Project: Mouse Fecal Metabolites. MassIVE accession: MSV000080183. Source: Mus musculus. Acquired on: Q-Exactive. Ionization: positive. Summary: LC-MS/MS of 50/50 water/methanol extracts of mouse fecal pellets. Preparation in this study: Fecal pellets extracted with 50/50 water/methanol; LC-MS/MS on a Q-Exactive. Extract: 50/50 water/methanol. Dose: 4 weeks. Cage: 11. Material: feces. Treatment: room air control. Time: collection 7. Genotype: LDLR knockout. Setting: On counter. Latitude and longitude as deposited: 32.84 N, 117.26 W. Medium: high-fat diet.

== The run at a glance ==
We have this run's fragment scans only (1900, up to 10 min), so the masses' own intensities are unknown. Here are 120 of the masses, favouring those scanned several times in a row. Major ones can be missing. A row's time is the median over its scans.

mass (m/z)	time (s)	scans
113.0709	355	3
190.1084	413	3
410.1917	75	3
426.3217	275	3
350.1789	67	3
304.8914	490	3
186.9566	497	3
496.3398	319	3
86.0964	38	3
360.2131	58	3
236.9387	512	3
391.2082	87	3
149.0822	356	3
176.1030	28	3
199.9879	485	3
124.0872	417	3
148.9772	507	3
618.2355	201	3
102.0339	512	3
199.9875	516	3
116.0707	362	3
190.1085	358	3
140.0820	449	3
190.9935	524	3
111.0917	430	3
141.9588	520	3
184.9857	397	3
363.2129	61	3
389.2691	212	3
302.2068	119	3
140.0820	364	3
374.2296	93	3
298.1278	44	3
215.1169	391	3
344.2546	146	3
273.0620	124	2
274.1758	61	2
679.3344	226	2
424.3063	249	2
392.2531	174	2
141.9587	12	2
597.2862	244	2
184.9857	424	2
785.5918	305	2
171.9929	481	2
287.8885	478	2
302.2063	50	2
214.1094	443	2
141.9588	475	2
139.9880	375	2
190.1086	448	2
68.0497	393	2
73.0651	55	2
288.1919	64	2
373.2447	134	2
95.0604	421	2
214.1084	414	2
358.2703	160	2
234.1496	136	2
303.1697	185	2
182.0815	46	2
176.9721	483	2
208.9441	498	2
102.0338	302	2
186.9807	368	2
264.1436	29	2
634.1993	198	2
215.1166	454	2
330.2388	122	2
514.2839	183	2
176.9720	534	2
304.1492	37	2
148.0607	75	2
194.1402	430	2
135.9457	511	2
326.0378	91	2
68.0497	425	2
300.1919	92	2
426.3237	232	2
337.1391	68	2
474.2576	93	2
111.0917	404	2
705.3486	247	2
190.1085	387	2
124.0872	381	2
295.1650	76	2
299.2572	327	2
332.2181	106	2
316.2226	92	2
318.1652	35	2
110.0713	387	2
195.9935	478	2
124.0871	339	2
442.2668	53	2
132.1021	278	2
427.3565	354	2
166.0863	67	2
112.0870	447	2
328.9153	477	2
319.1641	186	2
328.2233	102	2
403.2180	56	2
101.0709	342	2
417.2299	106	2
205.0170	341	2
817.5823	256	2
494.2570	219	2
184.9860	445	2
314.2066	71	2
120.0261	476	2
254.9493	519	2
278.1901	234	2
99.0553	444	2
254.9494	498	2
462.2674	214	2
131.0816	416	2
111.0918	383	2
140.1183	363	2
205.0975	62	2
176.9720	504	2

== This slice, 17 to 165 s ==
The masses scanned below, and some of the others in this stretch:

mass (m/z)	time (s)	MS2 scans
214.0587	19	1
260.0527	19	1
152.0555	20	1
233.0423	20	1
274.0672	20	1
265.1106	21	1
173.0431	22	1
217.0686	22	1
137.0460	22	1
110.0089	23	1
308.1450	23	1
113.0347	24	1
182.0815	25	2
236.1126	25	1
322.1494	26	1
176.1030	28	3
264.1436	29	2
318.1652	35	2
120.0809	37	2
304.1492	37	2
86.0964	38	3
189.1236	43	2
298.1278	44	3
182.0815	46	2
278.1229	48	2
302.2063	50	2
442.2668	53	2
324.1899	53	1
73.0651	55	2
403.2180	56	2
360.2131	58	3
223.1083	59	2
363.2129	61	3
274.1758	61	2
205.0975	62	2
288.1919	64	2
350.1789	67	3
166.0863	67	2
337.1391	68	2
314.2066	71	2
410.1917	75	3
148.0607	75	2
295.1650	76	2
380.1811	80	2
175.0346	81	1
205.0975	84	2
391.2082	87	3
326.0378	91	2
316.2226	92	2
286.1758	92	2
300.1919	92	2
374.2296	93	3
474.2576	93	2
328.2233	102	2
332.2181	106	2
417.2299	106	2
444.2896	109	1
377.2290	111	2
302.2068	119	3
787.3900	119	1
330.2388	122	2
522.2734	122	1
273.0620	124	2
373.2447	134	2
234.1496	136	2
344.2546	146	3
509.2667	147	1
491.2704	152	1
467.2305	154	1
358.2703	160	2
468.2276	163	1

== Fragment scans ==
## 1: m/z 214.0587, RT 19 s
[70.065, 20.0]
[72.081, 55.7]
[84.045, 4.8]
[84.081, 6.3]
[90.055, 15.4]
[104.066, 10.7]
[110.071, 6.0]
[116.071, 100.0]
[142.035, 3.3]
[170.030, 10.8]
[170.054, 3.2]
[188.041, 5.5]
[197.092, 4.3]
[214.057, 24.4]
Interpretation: Likely Citrulline, NC(=O)NCCCC(N)C(=O)O (C6H13N3O3, [M+K]+).
Annotated peaks:
70.065 C4H8N+
72.081 C4H10N+
84.045 C4H6NO+
84.081 C5H10N+
90.055 C3H8NO2+
110.071 C5H8N3+
116.071 C5H10NO2+ (loss of CH3KN2O)
214.057 C6H13KN3O3+ (precursor)
Structure candidates for C6H13N3O3 [M+K]+, most likely first:
Citrulline, NC(=O)NCCCC(N)C(=O)O: 0.84
not listed: 0.16

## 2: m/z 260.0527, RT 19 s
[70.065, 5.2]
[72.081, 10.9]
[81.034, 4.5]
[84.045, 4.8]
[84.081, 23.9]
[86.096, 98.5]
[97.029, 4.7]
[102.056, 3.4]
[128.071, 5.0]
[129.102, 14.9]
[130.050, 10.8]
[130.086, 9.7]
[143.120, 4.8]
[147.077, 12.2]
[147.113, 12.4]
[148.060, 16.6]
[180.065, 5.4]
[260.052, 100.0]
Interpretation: Tentative composition C6H15NO8P+. This spectrum alone may not be enough to confirm it.
Annotated peaks:
70.065 C4H8N+
72.081 C4H10N+
81.034 C5H5O+
84.045 C4H6NO+
84.081 C5H10N+
86.096 C5H12N+
97.029 C5H5O2+
128.071 C6H10NO2+
130.050 C5H8NO3+
130.086 C6H12NO2+
148.060 C5H10NO4+
260.052 C6H15NO8P+ (precursor)
Structure candidates for C6H14NO8P [M+H]+, most likely first:
glycero-3-phosphoserine, NC(COP(=O)(O)OCC(O)CO)C(=O)O: 0.46
not listed: 0.54

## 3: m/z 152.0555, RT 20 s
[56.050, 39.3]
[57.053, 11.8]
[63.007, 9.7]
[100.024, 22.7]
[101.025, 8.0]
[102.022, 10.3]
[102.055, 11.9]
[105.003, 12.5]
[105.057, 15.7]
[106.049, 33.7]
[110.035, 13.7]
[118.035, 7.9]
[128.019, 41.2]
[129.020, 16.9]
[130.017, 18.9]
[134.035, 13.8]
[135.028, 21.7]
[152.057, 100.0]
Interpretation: Composition C5H6N5O+; not identified further.

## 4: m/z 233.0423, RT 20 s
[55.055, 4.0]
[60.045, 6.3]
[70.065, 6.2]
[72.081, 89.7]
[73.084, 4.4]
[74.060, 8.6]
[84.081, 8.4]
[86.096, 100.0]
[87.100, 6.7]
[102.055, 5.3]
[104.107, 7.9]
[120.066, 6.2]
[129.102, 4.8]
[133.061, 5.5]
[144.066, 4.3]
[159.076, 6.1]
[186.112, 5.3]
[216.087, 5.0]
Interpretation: Small ions: 102.055 C4H8NO2+, 84.081 C5H10N+, 74.060 C3H8NO+, 72.081 C4H10N+, 70.065 C4H8N+, 60.045 C2H6NO+. Formula: undetermined. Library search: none.

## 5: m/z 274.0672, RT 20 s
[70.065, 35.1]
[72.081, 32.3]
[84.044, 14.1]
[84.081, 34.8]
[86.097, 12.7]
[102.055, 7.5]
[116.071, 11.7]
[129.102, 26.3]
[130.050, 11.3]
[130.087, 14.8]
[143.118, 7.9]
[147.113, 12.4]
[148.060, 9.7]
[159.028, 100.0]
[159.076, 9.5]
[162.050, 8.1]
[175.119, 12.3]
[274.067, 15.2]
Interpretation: Candidate ion formulas, none certain: C9H12N3O7+ 0.59. The first would be C9H11N3O7 as [M+H]+. Under C9H12N3O7+: peaks explained: 162.050 C4H8N3O4+, 159.076 C6H11N2O3+, 148.060 C5H10NO4+, 130.087 C6H12NO2+, 130.050 C5H8NO3+, 116.071 C5H10NO2+, 102.055 C4H8NO2+, 84.081 C5H10N+, 84.044 C4H6NO+, 70.065 C4H8N+. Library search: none.

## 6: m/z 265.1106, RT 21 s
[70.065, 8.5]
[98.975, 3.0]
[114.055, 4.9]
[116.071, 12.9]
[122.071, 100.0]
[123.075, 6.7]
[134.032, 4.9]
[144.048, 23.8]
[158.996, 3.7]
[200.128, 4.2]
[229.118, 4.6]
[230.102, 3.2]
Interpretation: Composition C12H17N4OS+; not identified further. Class: Diazines. This scan alone may not settle the call.
Annotated peaks:
70.065 C4H8N+
122.071 C6H8N3+
144.048 C6H10NOS+

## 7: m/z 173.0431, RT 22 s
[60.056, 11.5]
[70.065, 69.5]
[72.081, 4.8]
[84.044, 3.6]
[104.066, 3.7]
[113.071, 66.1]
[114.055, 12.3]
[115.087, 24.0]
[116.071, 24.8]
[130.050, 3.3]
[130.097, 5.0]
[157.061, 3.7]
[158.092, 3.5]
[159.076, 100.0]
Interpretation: Formula: undetermined. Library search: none.

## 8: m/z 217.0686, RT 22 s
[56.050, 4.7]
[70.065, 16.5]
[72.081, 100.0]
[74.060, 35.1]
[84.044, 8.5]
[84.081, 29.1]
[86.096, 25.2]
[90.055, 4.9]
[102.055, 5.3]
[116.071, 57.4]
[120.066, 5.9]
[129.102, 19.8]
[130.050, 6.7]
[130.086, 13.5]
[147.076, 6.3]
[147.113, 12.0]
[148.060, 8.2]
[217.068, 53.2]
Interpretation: Small ions: 147.076 C5H11N2O3+, 84.044 C4H6NO+, 74.060 C3H8NO+, 70.065 C4H8N+. Possible markers: 70.065 (proline immonium). Formula: undetermined. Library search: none.

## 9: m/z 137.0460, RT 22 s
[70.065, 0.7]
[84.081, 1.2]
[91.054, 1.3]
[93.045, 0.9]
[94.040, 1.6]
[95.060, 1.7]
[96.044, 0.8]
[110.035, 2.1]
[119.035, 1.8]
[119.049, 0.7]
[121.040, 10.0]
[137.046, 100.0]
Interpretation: Ion C5H5N4O+, likely [M+H]+ of C5H4N4O; structure open.

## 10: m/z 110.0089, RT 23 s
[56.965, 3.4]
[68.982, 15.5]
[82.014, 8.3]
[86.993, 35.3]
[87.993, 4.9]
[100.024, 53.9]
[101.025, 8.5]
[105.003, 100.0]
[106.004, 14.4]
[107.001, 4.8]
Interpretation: Likely magnesium adduct ion: MgC3H4NO2+.

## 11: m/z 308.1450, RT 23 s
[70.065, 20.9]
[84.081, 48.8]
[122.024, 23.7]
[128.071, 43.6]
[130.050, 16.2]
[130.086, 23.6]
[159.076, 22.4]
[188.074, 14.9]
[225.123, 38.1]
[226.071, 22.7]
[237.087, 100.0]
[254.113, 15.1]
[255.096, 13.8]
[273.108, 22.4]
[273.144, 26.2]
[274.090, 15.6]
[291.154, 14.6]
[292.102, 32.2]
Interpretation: Neutral losses: H2O + NH3 to 273.108, 3 H2O to 254.113. Small ions: 159.076 C6H11N2O3+, 130.050 C5H8NO3+, 84.081 C5H10N+, 70.065 C4H8N+. Possible markers: 84.081 (lysine or pipecolate immonium), 70.065 (proline immonium). Formula: undetermined. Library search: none.

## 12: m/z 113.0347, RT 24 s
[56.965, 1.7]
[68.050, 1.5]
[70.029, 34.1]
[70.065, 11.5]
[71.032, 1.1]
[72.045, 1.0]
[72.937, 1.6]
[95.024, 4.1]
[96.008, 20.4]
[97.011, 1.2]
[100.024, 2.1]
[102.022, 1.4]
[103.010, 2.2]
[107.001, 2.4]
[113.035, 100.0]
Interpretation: Likely Uracil, O=c1cc[nH]c(=O)[nH]1 (C4H4N2O2, [M+H]+).
Annotated peaks:
70.029 C3H4NO+ (loss of HNCO)
95.024 C4H3N2O+ (loss of H2O)
96.008 C4H2NO2+ (loss of NH3)
113.035 C4H5N2O2+ (precursor)
Structure candidates for C4H4N2O2 [M+H]+, most likely first:
Uracil, O=c1cc[nH]c(=O)[nH]1: 0.75
not listed: 0.25

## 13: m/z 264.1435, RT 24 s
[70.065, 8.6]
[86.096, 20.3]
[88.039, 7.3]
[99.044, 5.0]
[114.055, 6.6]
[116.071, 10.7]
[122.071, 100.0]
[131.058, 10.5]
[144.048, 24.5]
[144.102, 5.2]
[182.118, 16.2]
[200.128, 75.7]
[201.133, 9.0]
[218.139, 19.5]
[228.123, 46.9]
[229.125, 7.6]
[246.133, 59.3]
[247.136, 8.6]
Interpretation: Tentative composition C11H22NO6+.
Annotated peaks:
70.065 C4H8N+
86.096 C5H12N+
88.039 C3H6NO2+
99.044 C5H7O2+
114.055 C5H8NO2+
116.071 C5H10NO2+
144.102 C7H14NO2+
182.118 C10H16NO2+
200.128 C10H18NO3+ (loss of CH2O2 + H2O)
218.139 C10H20NO4+ (loss of CH2O2)
228.123 C11H18NO4+ (loss of 2 H2O)
246.133 C11H20NO5+ (loss of H2O)

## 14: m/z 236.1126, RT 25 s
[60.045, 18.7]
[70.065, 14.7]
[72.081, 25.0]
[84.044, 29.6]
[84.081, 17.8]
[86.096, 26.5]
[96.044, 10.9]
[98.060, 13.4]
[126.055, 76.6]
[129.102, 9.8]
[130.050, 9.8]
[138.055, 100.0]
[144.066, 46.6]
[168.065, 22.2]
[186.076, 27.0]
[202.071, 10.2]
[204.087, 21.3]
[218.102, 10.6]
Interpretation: Likely Methyl 2-acetamido-2-deoxy-glucopyranoside, COC1OC(CO)C(O)C(O)C1NC(C)=O or a close isomer (C9H17NO6, [M+H]+). Class: Organooxygen compounds.
Annotated peaks:
60.045 C2H6NO+
70.065 C4H8N+
72.081 C4H10N+
84.044 C4H6NO+
84.081 C5H10N+
86.096 C5H12N+
96.044 C5H6NO+
98.060 C5H8NO+
126.055 C6H8NO2+
130.050 C5H8NO3+
138.055 C7H8NO2+
144.066 C6H10NO3+ (loss of C3H8O3)
168.065 C8H10NO3+
186.076 C8H12NO4+
202.071 C8H12NO5+
204.087 C8H14NO5+ (loss of CH4O)
218.102 C9H16NO5+ (loss of H2O)
Structure candidates for C9H17NO6 [M+H]+, most likely first:
Methyl 2-acetamido-2-deoxy-glucopyranoside, COC1OC(CO)C(O)C(O)C1NC(C)=O: 0.28
COC1OC(CO)C(O)C(NC(C)=O)C1O: 0.04
COC1OC(C(O)CO)C(O)C1NC(C)=O: 0.03
not listed: 0.65

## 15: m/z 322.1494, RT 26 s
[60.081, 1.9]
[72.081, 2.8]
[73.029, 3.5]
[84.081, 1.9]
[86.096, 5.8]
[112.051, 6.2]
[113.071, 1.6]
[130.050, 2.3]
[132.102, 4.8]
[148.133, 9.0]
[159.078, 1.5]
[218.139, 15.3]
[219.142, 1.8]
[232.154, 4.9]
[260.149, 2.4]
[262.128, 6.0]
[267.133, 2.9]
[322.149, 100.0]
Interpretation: Tentative composition C13H24NO8+.
Annotated peaks:
60.081 C3H10N+
72.081 C4H10N+
73.029 C3H5O2+
84.081 C5H10N+
86.096 C5H12N+
130.050 C5H8NO3+
132.102 C6H14NO2+
148.133 C7H18NO2+
218.139 C10H20NO4+
232.154 C11H22NO4+ (loss of C2H2O4)
260.149 C12H22NO5+ (loss of CH2O3)
262.128 C11H20NO6+ (loss of C2H4O2)
322.149 C13H24NO8+ (precursor)

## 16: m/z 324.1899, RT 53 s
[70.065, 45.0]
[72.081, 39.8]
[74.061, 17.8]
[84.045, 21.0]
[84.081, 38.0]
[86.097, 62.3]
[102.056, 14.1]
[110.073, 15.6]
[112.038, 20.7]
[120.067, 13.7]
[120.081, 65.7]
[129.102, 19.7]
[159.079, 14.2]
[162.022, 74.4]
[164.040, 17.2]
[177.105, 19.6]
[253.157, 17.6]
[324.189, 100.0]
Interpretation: Tentative composition C14H27N3NaO4+.
Annotated peaks:
70.065 C4H8N+
72.081 C4H10N+
74.061 C3H8NO+
84.045 C4H6NO+
84.081 C5H10N+
86.097 C5H12N+
120.067 C7H8N2+•
120.081 C8H10N+
129.102 C6H13N2O+
159.079 C9H12NaO+
324.189 C14H27N3NaO4+ (precursor)

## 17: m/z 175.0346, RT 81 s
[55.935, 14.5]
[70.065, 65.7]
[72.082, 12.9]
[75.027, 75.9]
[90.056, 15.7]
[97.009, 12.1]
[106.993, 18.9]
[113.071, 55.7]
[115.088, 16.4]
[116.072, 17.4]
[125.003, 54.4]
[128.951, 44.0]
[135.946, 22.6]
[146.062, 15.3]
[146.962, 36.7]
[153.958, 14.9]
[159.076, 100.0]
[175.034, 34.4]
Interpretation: Formula: undetermined. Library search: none.

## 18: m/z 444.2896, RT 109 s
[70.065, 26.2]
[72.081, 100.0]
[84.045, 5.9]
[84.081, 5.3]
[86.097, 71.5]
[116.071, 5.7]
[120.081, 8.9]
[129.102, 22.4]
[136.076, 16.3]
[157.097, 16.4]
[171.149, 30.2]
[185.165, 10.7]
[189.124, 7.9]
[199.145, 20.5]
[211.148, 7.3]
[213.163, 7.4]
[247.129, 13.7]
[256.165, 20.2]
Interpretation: Small ions: 120.081 C8H10N+, 116.071 C5H10NO2+, 86.097 C5H12N+, 84.081 C5H10N+, 84.045 C4H6NO+, 72.081 C4H10N+, 70.065 C4H8N+. Possible markers: 86.097 (leucine or isoleucine immonium), 70.065 (proline immonium). Candidate ion formulas, none certain: C22H42N3O4S+ 0.11. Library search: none.

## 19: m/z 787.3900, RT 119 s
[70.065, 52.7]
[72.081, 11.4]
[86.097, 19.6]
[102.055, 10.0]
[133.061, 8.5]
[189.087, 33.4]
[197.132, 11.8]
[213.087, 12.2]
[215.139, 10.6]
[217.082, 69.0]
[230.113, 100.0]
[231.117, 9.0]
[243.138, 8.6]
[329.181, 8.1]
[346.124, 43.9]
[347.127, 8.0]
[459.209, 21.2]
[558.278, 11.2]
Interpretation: Tentative composition C38H55N6O12+. This ion alone may not settle the call.
Annotated peaks:
70.065 C4H8N+
72.081 C4H10N+
86.097 C5H12N+
102.055 C4H8NO2+
133.061 C4H9N2O3+
197.132 C15H17+
215.139 C10H19N2O3+
230.113 C9H16N3O4+
243.138 C16H19O2+
459.209 C19H31N4O9+
558.278 C24H40N5O10+

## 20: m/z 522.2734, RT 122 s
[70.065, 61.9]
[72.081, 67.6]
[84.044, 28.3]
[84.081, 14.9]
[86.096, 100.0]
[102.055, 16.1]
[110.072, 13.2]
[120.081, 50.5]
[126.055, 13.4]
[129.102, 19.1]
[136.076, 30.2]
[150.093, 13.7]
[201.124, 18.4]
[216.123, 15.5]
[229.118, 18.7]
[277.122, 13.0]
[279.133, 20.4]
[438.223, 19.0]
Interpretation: Small ions: 136.076 C8H10NO+, 120.081 C8H10N+, 102.055 C4H8NO2+, 86.096 C5H12N+, 84.081 C5H10N+, 84.044 C4H6NO+, 72.081 C4H10N+, 70.065 C4H8N+. Possible markers: 136.076 (tyrosine immonium), 120.081 (phenylalanine immonium), 86.096 (leucine or isoleucine immonium). Formula: undetermined. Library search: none.

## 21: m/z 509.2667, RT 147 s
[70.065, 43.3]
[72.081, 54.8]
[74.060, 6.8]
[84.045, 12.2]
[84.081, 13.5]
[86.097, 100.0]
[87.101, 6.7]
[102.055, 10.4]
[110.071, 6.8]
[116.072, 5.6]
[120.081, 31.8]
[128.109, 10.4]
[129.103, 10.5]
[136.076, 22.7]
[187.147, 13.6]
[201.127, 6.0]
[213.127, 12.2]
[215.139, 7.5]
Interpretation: Small ions: 136.076 C8H10NO+, 129.103 C6H13N2O+, 120.081 C8H10N+, 102.055 C4H8NO2+, 86.097 C5H12N+, 84.081 C5H10N+, 84.045 C4H6NO+, 74.060 C3H8NO+, 72.081 C4H10N+, 70.065 C4H8N+. Possible markers: 136.076 (tyrosine immonium), 120.081 (phenylalanine immonium), 86.097 (leucine or isoleucine immonium). Formula: undetermined. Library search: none.

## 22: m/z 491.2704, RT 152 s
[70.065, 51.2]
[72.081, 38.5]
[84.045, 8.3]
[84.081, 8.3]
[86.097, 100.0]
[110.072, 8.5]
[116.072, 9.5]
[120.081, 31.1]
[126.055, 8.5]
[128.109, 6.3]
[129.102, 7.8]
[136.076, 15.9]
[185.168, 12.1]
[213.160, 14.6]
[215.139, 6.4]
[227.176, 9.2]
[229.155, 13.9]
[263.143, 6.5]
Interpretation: Small ions: 120.081 C8H10N+, 86.097 C5H12N+, 84.081 C5H10N+, 84.045 C4H6NO+, 72.081 C4H10N+, 70.065 C4H8N+. Possible markers: 120.081 (phenylalanine immonium), 86.097 (leucine or isoleucine immonium), 70.065 (proline immonium). Formula: undetermined. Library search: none.

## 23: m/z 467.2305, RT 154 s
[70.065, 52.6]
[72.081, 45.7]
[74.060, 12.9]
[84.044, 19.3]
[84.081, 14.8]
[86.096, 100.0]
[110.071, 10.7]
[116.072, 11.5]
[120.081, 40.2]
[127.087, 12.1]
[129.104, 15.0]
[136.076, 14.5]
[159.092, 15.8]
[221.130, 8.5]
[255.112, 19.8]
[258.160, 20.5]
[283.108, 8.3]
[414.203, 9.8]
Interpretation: Small ions: 159.092 C10H11N2+, 120.081 C8H10N+, 86.096 C5H12N+, 84.081 C5H10N+, 84.044 C4H6NO+, 74.060 C3H8NO+, 72.081 C4H10N+, 70.065 C4H8N+. Possible markers: 159.092 (tryptophan immonium), 120.081 (phenylalanine immonium), 86.096 (leucine or isoleucine immonium). Formula: undetermined. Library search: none.

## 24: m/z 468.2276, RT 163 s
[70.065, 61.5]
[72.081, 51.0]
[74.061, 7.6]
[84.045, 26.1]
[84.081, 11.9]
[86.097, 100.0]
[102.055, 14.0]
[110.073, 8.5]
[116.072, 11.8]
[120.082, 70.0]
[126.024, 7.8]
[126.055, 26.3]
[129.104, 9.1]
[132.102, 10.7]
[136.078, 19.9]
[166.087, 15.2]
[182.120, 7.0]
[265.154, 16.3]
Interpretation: Small ions: 102.055 C4H8NO2+, 86.097 C5H12N+, 84.081 C5H10N+, 84.045 C4H6NO+, 74.061 C3H8NO+, 72.081 C4H10N+, 70.065 C4H8N+. Possible markers: 86.097 (leucine or isoleucine immonium), 84.045 (glutamate or glutamine fragment), 70.065 (proline immonium). Formula: undetermined. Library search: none.

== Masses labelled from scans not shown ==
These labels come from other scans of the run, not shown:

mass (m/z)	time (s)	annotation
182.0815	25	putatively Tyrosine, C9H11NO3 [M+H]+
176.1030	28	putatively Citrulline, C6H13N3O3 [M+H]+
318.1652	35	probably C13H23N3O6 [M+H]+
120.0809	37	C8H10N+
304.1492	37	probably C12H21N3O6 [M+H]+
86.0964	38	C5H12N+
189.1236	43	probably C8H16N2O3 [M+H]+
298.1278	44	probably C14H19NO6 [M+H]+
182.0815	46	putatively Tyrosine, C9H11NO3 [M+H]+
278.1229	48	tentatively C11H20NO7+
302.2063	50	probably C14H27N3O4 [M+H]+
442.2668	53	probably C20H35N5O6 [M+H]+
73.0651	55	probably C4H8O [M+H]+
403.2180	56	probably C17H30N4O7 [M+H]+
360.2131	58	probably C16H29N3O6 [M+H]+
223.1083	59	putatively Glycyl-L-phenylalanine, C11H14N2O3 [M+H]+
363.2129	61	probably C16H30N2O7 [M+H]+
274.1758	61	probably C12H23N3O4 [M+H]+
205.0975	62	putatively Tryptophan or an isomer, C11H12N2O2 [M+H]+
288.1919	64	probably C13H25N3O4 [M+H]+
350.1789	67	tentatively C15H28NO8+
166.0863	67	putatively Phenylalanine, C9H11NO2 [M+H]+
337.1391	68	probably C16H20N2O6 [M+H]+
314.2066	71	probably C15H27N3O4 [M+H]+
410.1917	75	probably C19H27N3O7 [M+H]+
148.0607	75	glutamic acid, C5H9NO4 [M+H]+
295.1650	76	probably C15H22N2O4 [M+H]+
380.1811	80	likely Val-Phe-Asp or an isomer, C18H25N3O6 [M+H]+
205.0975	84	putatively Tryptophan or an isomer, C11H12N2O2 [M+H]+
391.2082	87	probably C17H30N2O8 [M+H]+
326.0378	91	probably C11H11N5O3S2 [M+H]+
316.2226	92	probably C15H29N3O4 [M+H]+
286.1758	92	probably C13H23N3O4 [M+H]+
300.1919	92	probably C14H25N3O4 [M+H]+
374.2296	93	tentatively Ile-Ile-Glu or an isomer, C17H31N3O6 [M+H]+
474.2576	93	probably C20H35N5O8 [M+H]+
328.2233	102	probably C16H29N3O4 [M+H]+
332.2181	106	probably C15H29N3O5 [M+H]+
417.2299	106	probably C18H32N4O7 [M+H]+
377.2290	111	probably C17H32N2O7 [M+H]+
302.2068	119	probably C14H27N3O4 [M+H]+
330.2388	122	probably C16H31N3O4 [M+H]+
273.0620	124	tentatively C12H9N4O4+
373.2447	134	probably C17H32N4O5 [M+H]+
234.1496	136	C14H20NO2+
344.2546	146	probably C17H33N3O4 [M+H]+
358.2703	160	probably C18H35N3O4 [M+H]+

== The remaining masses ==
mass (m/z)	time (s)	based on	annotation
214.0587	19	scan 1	likely Citrulline, C6H13N3O3 [M+K]+
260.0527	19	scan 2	tentatively C6H15NO8P+
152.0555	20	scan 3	probably C5H6N5O+
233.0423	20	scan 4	no label
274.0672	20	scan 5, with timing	probably [M+K]+ of the molecule that gives 236.1126 (likely Methyl 2-acetamido-2-deoxy-glucopyranoside or an isomer)
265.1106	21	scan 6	probably C12H17N4OS+
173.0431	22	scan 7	no label
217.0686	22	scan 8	no label
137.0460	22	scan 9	probably C5H4N4O [M+H]+
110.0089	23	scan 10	probably a magnesium adduct ion
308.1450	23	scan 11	no label
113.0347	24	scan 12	likely Uracil, C4H4N2O2 [M+H]+
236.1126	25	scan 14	likely Methyl 2-acetamido-2-deoxy-glucopyranoside or an isomer, C9H17NO6 [M+H]+
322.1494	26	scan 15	tentatively C13H24NO8+
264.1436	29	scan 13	tentatively C11H22NO6+
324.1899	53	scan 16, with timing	probably [M+Na]+ of the molecule that gives 302.2063 (C14H27N3O4)
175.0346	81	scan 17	no label
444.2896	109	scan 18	no label
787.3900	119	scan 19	tentatively C38H55N6O12+
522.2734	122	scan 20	no label
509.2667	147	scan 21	no label
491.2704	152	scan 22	no label
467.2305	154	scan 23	no label
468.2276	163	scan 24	no label

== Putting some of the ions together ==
- At 25 s, 2 masses probably come from one molecule, likely Methyl 2-acetamido-2-deoxy-glucopyranoside or an isomer (C9H17NO6): 236.1126 [M+H]+ and 274.0672 [M+K]+.
- At 50 s, 2 masses probably come from one molecule, C14H27N3O4: 302.2063 [M+H]+ and 324.1899 [M+Na]+.